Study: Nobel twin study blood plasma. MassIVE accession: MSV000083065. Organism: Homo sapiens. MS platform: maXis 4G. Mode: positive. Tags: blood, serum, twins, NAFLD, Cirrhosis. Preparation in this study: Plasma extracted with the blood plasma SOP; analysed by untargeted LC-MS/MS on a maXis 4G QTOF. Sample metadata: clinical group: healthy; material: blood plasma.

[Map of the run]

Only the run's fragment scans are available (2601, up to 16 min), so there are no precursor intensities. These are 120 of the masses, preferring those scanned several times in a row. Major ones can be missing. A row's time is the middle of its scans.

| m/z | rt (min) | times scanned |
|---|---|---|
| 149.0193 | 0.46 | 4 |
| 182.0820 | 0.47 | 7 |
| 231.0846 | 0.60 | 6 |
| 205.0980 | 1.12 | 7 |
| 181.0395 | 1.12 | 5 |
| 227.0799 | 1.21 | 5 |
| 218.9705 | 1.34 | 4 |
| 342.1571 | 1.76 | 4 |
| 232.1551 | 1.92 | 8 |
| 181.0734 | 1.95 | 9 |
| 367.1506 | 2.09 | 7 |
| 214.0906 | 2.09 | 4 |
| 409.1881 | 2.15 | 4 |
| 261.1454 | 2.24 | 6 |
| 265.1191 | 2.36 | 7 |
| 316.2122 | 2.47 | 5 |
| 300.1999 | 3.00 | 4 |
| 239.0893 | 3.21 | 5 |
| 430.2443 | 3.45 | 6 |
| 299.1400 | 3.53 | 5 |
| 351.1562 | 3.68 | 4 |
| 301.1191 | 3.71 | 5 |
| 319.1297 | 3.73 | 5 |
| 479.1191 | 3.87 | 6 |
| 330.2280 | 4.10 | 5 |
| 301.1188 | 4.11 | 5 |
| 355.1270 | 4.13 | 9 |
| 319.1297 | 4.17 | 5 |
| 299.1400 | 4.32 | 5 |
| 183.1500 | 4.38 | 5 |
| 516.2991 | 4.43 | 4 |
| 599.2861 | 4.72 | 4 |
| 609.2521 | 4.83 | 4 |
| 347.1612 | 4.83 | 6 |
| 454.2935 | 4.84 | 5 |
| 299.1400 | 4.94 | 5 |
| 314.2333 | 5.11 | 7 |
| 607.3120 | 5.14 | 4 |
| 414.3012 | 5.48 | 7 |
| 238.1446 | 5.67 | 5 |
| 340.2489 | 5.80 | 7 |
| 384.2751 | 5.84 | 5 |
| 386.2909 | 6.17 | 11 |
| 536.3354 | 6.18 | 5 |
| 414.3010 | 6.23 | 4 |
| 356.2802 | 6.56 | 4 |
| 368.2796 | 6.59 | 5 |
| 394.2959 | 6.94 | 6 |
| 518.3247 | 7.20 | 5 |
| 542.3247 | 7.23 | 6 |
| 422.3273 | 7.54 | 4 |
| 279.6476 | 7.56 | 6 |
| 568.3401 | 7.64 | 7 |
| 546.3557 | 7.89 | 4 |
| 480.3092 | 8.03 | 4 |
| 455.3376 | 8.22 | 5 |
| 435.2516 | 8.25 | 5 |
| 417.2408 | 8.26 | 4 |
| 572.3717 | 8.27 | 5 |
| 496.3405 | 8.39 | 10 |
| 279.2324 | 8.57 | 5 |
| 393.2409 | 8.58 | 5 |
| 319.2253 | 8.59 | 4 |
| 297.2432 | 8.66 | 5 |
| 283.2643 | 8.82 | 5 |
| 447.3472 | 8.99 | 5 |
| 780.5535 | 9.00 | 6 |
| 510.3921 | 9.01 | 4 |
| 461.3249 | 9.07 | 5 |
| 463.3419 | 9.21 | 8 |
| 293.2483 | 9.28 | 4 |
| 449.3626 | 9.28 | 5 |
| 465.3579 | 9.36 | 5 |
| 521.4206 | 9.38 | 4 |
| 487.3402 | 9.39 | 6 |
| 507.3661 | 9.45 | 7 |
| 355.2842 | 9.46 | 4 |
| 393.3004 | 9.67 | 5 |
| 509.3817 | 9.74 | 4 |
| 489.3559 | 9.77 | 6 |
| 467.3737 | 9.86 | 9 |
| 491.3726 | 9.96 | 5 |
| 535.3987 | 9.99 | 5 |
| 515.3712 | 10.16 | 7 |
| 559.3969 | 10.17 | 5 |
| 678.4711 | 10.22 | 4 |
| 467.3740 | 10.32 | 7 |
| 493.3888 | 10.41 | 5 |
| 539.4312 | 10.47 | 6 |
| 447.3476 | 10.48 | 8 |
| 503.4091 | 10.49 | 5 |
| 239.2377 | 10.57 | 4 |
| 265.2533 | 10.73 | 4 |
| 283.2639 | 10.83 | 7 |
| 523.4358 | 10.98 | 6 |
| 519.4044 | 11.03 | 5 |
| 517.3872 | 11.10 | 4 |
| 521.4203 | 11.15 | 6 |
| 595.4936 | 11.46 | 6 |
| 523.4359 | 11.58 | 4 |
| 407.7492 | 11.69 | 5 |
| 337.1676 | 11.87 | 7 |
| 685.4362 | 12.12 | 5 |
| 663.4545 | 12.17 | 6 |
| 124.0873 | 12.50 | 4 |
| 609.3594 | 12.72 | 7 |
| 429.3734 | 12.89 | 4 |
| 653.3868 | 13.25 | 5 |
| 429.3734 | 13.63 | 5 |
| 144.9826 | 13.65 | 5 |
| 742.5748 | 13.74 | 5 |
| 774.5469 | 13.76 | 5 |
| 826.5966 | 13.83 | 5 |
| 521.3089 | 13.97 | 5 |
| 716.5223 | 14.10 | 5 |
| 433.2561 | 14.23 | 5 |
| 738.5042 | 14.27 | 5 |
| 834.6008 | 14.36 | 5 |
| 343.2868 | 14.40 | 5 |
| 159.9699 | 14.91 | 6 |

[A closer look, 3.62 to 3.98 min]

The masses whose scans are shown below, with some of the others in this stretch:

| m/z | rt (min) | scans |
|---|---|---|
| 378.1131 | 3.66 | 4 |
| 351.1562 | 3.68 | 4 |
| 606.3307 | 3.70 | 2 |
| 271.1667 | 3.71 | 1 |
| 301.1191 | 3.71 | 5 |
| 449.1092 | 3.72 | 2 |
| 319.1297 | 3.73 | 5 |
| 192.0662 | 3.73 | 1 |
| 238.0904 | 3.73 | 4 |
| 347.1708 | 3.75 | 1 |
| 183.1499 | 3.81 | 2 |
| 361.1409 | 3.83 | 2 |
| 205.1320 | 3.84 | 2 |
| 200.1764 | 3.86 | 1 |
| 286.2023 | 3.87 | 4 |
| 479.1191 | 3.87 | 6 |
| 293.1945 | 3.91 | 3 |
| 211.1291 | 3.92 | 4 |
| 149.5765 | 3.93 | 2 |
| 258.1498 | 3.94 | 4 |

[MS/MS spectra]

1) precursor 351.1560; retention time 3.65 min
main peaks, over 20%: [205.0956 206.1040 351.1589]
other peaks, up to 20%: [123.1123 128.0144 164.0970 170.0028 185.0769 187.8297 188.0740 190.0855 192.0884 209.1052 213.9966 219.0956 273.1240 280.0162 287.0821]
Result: Best ion formula, uncertain: C17H23N2O6+. A better scan would help confirm this.

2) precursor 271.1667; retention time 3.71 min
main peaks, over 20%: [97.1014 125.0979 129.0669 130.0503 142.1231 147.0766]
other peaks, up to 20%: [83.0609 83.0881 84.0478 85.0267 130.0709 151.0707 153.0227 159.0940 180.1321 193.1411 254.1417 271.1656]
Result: The ion is C13H23N2O4+. Confidence 0.96.
Assigned peaks: 271.1656 precursor | 147.0766 C5H11N2O3+ | 142.1231 C8H16NO+ | 130.0503 C5H8NO3+ | 129.0669 C5H9N2O2+ | 97.1014 C7H13+ | 83.0609 C4H7N2+

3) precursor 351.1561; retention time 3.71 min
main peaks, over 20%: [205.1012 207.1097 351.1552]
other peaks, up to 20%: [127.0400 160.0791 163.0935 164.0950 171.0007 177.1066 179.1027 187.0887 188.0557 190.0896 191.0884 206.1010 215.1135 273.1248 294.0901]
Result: Best ion formula, uncertain: C17H23N2O6+. A better scan would help confirm this.

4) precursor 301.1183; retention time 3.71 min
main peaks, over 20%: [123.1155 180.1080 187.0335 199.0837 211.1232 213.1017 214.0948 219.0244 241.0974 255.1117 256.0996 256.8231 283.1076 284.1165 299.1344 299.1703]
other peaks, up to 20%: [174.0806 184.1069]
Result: Ion C16H17N2O4+, likely [M+H]+ of C16H16N2O4; structure open.

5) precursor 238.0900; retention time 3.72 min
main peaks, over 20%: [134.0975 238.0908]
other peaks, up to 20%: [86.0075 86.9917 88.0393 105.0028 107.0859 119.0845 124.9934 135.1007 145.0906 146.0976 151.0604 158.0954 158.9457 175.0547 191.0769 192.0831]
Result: The ion is C12H16NO2S+. A better scan would help confirm this.

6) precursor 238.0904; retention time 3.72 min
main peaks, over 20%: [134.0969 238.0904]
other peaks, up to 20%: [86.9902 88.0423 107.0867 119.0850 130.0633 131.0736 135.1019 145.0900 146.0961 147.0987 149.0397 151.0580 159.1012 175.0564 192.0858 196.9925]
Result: Best ion formula, uncertain: C12H16NO2S+. Confidence 0.69. Class: Carboxylic acids and derivatives.
Assigned peaks: 238.0904 precursor | 192.0858 C11H14NS+ loss of CH2O2 | 151.0580 C9H11S+ loss of C3H5NO2 | 145.0900 C10H11N+• | 134.0969 C9H12N+ | 131.0736 C9H9N+• | 119.0850 C9H11+ | 107.0867 C8H11+ | 86.9902 C3H3OS+
Possible structures for C12H15NO2S [M+H]+ (probability): 2-(4-ethylphenyl)-1,3-thiazolidine-4-carboxylic acid, CCc1ccc(C2NC(C(=O)O)CS2)cc1, p=0.38 | 2-(3,4-dimethylphenyl)-1,3-thiazolidine-4-carboxylic acid, Cc1ccc(C2NC(C(=O)O)CS2)cc1C, p=0.04 | 2-(3,5-dimethylphenyl)-1,3-thiazolidine-4-carboxylic acid, Cc1cc(C)cc(C2NC(C(=O)O)CS2)c1, p=0.03 | 2-(2,4-dimethylphenyl)-1,3-thiazolidine-4-carboxylic acid, Cc1ccc(C2NC(C(=O)O)CS2)c(C)c1, p=0.03 | none of these, p=0.52

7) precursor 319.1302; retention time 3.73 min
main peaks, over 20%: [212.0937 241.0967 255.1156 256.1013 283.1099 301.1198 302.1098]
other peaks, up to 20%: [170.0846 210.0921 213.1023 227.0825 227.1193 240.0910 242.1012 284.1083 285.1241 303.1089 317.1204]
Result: Ion C16H19N2O5+, likely [M+H]+ of C16H18N2O5; structure open. Confidence 0.82.
Assigned peaks: 301.1198 C16H17N2O4+ loss of H2O | 283.1099 C16H15N2O3+ loss of 2 H2O | 241.0967 C14H13N2O2+ loss of C2H6O3 | 240.0910 C14H12N2O2+• | 227.1193 C14H15N2O+ loss of C2H4O4 | 227.0825 C13H11N2O2+ loss of C3H8O3 | 213.1023 C13H13N2O+ | 212.0937 C10H14NO4+ | 210.0921 C14H12NO+ | 170.0846 C11H10N2+•

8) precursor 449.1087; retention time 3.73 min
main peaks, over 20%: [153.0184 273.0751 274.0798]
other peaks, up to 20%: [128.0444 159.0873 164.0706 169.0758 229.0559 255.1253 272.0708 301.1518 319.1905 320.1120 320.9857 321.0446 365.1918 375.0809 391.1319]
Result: The ion is C21H21O11+.

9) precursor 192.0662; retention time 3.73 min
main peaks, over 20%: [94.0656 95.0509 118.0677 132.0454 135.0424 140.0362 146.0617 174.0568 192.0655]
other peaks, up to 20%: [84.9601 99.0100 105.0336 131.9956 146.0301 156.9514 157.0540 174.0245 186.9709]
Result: The ion is C10H10NO3+. A better scan would help confirm this.

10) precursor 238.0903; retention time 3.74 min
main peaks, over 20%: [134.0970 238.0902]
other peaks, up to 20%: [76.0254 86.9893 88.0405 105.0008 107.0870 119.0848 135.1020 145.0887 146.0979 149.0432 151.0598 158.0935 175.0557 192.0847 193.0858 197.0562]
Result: Best ion formula, uncertain: C12H16NO2S+. Confidence 0.61. Class: Carboxylic acids and derivatives.
Assigned peaks: 238.0902 precursor | 192.0847 C11H14NS+ loss of CH2O2 | 149.0432 C9H9S+ loss of C3H7NO2 | 146.0979 C10H12N+ loss of C2H4O2S | 145.0887 C10H11N+• | 134.0970 C9H12N+ | 107.0870 C8H11+ | 105.0008 C3H5O2S+ | 88.0405 C3H6NO2+ | 86.9893 C3H3OS+
Possible structures for C12H15NO2S [M+H]+ (probability): 2-(3,4-dimethylphenyl)-1,3-thiazolidine-4-carboxylic acid, Cc1ccc(C2NC(C(=O)O)CS2)cc1C, p=0.14 | 2-(3,5-dimethylphenyl)-1,3-thiazolidine-4-carboxylic acid, Cc1cc(C)cc(C2NC(C(=O)O)CS2)c1, p=0.11 | 2-(4-ethylphenyl)-1,3-thiazolidine-4-carboxylic acid, CCc1ccc(C2NC(C(=O)O)CS2)cc1, p=0.04 | 2-(2,3-dimethylphenyl)-1,3-thiazolidine-4-carboxylic acid, Cc1cccc(C2NC(C(=O)O)CS2)c1C, p=0.04 | 2-(2,5-dimethylphenyl)-1,3-thiazolidine-4-carboxylic acid, Cc1ccc(C)c(C2NC(C(=O)O)CS2)c1, p=0.04 | none of these, p=0.63

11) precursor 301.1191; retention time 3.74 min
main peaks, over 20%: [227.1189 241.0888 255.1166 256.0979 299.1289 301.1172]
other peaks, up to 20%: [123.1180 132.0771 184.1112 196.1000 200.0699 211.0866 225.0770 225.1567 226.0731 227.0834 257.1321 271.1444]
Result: Best ion formula, uncertain: C16H17N2O4+. A better scan would help confirm this.

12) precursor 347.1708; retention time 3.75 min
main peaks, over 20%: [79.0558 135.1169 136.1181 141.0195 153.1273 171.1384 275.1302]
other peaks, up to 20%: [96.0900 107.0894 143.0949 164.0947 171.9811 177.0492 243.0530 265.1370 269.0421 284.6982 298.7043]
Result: Losses from the precursor: C6H8O6 to 171.1384. Low-mass fragments fit 141.0195 C6H5O4+, 135.1169 C10H15+.

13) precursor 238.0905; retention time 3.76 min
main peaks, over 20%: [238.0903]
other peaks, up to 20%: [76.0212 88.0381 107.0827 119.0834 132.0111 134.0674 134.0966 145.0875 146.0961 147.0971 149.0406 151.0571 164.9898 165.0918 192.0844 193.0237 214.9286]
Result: Ion C12H16NO2S+, likely [M+H]+ of C12H15NO2S; structure open. Confidence 0.93. Class: Carboxylic acids and derivatives. A better scan would help confirm this.
Assigned peaks: 238.0903 precursor | 192.0844 C11H14NS+ loss of CH2O2 | 165.0918 C10H13O2+ loss of C2H3NS | 146.0961 C10H12N+ loss of C2H4O2S | 134.0966 C9H12N+ | 132.0111 C4H6NO2S+ | 76.0212 C2H6NS+
Possible structures for C12H15NO2S [M+H]+ (probability): 2-(3,5-dimethylphenyl)-1,3-thiazolidine-4-carboxylic acid, Cc1cc(C)cc(C2NC(C(=O)O)CS2)c1, p=0.28 | 2-(3,4-dimethylphenyl)-1,3-thiazolidine-4-carboxylic acid, Cc1ccc(C2NC(C(=O)O)CS2)cc1C, p=0.24 | 2-(2,5-dimethylphenyl)-1,3-thiazolidine-4-carboxylic acid, Cc1ccc(C)c(C2NC(C(=O)O)CS2)c1, p=0.03 | none of these, p=0.45

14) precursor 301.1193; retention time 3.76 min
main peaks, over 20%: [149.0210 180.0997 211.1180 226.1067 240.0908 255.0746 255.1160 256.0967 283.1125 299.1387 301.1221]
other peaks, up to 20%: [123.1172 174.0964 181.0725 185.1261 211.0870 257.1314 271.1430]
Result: Ion C16H17N2O4+, likely [M+H]+ of C16H16N2O4; structure open.

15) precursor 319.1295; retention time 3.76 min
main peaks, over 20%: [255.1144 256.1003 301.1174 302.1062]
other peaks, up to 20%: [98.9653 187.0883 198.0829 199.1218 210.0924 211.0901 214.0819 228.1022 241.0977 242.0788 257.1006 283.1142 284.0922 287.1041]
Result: Best ion formula, uncertain: C16H19N2O5+. This ion alone may not settle the call.

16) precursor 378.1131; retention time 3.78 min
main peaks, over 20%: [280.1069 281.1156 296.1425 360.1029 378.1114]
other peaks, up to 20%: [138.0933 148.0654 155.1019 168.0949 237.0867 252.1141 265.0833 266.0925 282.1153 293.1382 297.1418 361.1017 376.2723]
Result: Best ion formula, uncertain: C17H20N3O5S+. Confidence 0.58.
Assigned peaks: 378.1114 precursor | 360.1029 C17H18N3O4S+ loss of H2O | 296.1425 C17H18N3O2+ loss of H2O3S | 293.1382 C14H19N3O4+• | 281.1156 C13H17N2O5+ loss of C4H3NS | 280.1069 C13H16N2O5+• | 266.0925 C15H12N3O2+ | 265.0833 C12H13N2O5+ | 252.1141 C15H14N3O+ | 237.0867 C11H13N2O4+

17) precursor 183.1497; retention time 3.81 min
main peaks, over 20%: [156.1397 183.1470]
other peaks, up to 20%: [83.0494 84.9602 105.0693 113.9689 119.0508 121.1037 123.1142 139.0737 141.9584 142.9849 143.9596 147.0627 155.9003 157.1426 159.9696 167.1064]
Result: Ion C10H19N2O+, likely [M+H]+ of C10H18N2O; structure open. A better scan would help confirm this. Confidence 0.92.
Assigned peaks: 156.1397 C9H18NO+ loss of HCN | 83.0494 C5H7O+

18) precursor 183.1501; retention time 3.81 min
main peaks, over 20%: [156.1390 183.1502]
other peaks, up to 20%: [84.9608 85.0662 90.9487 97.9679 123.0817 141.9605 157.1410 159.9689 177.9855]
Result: Ion C10H19N2O+, likely [M+H]+ of C10H18N2O; structure open. A better scan would help confirm this. Confidence 0.91.
Assigned peaks: 183.1502 precursor | 156.1390 C9H18NO+ loss of HCN | 85.0662 C5H9O+ loss of C5H10N2

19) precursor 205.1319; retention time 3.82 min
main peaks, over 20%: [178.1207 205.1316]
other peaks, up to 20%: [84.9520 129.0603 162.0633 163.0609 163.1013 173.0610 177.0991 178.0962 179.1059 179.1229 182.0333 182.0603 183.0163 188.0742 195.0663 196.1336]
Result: Elutes with scan 17, and together they fit one molecule, C10H18N2O, as [M+H]+ there and [M+Na]+ here. So this ion is probably C10H18N2NaO+.

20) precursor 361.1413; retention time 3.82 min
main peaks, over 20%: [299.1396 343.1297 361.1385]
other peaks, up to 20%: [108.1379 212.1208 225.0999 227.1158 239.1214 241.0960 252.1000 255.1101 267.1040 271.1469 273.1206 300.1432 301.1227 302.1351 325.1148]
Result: Best ion formula, uncertain: C18H21N2O6+. Confidence 0.57.
Assigned peaks: 361.1385 precursor | 343.1297 C18H19N2O5+ loss of H2O | 299.1396 C17H19N2O3+ loss of CH2O3 | 271.1469 C16H19N2O2+ loss of C2H2O4 | 267.1040 C17H15O3+ loss of CH6N2O3 | 227.1158 C11H17NO4+• | 225.0999 C11H15NO4+•

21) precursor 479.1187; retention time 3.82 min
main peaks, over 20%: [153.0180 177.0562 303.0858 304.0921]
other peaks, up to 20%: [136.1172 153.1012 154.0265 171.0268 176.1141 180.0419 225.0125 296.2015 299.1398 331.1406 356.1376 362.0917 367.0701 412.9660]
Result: Best ion formula, uncertain: C22H23O12+. A better scan would help confirm this. Confidence 0.83.
Assigned peaks: 303.0858 C16H15O6+ | 177.0562 C10H9O3+ | 153.0180 C7H5O4+

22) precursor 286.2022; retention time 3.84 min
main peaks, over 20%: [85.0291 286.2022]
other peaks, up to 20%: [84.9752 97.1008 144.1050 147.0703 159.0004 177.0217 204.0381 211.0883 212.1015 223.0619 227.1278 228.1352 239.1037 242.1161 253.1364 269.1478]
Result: The ion is C15H28NO4+. A better scan would help confirm this. Confidence 0.98.
Assigned peaks: 286.2022 precursor | 227.1278 C12H19O4+ loss of C3H9N | 97.1008 C7H13+ | 85.0291 C4H5O2+

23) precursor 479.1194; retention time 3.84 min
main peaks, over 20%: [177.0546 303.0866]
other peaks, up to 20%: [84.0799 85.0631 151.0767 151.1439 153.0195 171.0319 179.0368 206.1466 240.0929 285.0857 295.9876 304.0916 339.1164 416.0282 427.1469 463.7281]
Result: Best ion formula, uncertain: C22H23O12+. A better scan would help confirm this. Confidence 0.88.
Assigned peaks: 303.0866 C16H15O6+ | 177.0546 C10H9O3+ | 153.0195 C7H5O4+

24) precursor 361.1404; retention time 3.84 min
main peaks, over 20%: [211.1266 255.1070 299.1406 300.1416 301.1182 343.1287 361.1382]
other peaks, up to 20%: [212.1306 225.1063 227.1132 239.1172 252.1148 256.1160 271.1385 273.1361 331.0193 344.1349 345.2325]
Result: Best ion formula, uncertain: C18H21N2O6+. Confidence 0.59.
Assigned peaks: 361.1382 precursor | 343.1287 C18H19N2O5+ loss of H2O | 301.1182 C16H17N2O4+ loss of C2H4O2 | 299.1406 C17H19N2O3+ loss of CH2O3 | 252.1148 C17H16O2+• | 239.1172 C12H17NO4+• | 212.1306 C14H16N2+•

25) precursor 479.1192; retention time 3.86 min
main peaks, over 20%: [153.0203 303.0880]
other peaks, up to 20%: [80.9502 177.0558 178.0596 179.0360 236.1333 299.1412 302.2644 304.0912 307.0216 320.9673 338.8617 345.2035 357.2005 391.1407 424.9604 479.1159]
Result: Best ion formula, uncertain: C22H23O12+. A better scan would help confirm this. Confidence 0.90.
Assigned peaks: 479.1159 precursor | 303.0880 C16H15O6+ | 177.0558 C10H9O3+

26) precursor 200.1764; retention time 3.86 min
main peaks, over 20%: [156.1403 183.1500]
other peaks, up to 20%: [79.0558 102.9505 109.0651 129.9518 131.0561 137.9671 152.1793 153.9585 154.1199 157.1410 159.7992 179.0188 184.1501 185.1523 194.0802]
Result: Appears at about the same time as scan 17, and the two masses fit one molecule, C10H18N2O, as [M+H]+ there and [M+NH4]+ here. The ion is then C10H22N3O+.
Assigned peaks: 183.1500 C10H19N2O+ loss of NH3
Possible structures for C10H18N2O [M+NH4]+ (probability): N-(1-cyano-2-methylpropyl)-2,2-dimethylpropanamide, CC(C)C(C#N)NC(=O)C(C)(C)C, p=0.09 | N-(2-cyanobutan-2-yl)-2,2-dimethylpropanamide, CCC(C)(C#N)NC(=O)C(C)(C)C, p=0.09 | N-(1-cyanobutyl)-2,2-dimethylpropanamide, CCCC(C#N)NC(=O)C(C)(C)C, p=0.05 | N-(1-cyano-2-methylpropyl)-3-methylbutanamide, CC(C)CC(=O)NC(C#N)C(C)C, p=0.04 | none of these, p=0.73

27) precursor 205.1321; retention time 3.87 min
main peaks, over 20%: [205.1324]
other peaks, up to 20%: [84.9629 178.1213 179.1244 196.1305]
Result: Elutes with scan 17, and the two masses fit one molecule, C10H18N2O, as [M+H]+ there and [M+Na]+ here. The ion is then C10H18N2NaO+.
Assigned peaks: 205.1324 precursor | 178.1213 C9H17NNaO+ loss of HCN

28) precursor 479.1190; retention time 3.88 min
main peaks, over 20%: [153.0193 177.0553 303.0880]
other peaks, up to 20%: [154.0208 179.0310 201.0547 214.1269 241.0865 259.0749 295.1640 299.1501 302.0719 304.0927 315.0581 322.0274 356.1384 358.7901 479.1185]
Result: Best ion formula, uncertain: C22H23O12+. A better scan would help confirm this. Confidence 0.89.
Assigned peaks: 479.1185 precursor | 303.0880 C16H15O6+ | 201.0547 C12H9O3+ | 177.0553 C10H9O3+ | 153.0193 C7H5O4+

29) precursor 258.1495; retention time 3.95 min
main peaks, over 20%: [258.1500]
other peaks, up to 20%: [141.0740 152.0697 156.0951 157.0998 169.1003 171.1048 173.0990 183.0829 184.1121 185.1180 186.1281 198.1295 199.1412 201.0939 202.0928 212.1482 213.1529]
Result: Ion C16H20NO2+, likely [M+H]+ of C16H19NO2; structure open.

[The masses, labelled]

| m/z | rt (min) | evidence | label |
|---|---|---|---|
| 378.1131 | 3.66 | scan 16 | tentatively C17H20N3O5S+ |
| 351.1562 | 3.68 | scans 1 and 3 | tentatively C17H23N2O6+ |
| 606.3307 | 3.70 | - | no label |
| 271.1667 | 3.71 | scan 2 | C13H23N2O4+ |
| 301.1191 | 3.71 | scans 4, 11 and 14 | probably C16H16N2O4 [M+H]+ |
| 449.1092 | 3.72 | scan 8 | probably C21H21O11+ |
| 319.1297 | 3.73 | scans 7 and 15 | probably C16H18N2O5 [M+H]+ |
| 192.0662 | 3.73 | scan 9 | probably C10H10NO3+ |
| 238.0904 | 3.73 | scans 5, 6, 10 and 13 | probably C12H15NO2S [M+H]+ |
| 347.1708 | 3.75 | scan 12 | no label |
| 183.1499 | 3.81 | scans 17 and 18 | probably C10H18N2O [M+H]+ |
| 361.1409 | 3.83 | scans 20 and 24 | tentatively C18H21N2O6+ |
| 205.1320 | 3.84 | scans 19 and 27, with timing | probably [M+Na]+ of the molecule that gives 183.1499 (C10H18N2O) |
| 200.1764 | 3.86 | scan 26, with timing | probably [M+NH4]+ of the molecule that gives 183.1499 (C10H18N2O) |
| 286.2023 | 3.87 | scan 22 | probably C15H28NO4+ |
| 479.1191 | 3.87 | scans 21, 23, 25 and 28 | tentatively C22H23O12+ |
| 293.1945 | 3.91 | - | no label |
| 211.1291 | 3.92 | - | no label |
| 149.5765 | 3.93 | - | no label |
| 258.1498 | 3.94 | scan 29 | probably C16H19NO2 [M+H]+ |

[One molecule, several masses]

- At 3.81 min, 3 masses probably come from one molecule, C10H18N2O: 183.1499 [M+H]+, 205.1320 [M+Na]+ and 200.1764 [M+NH4]+.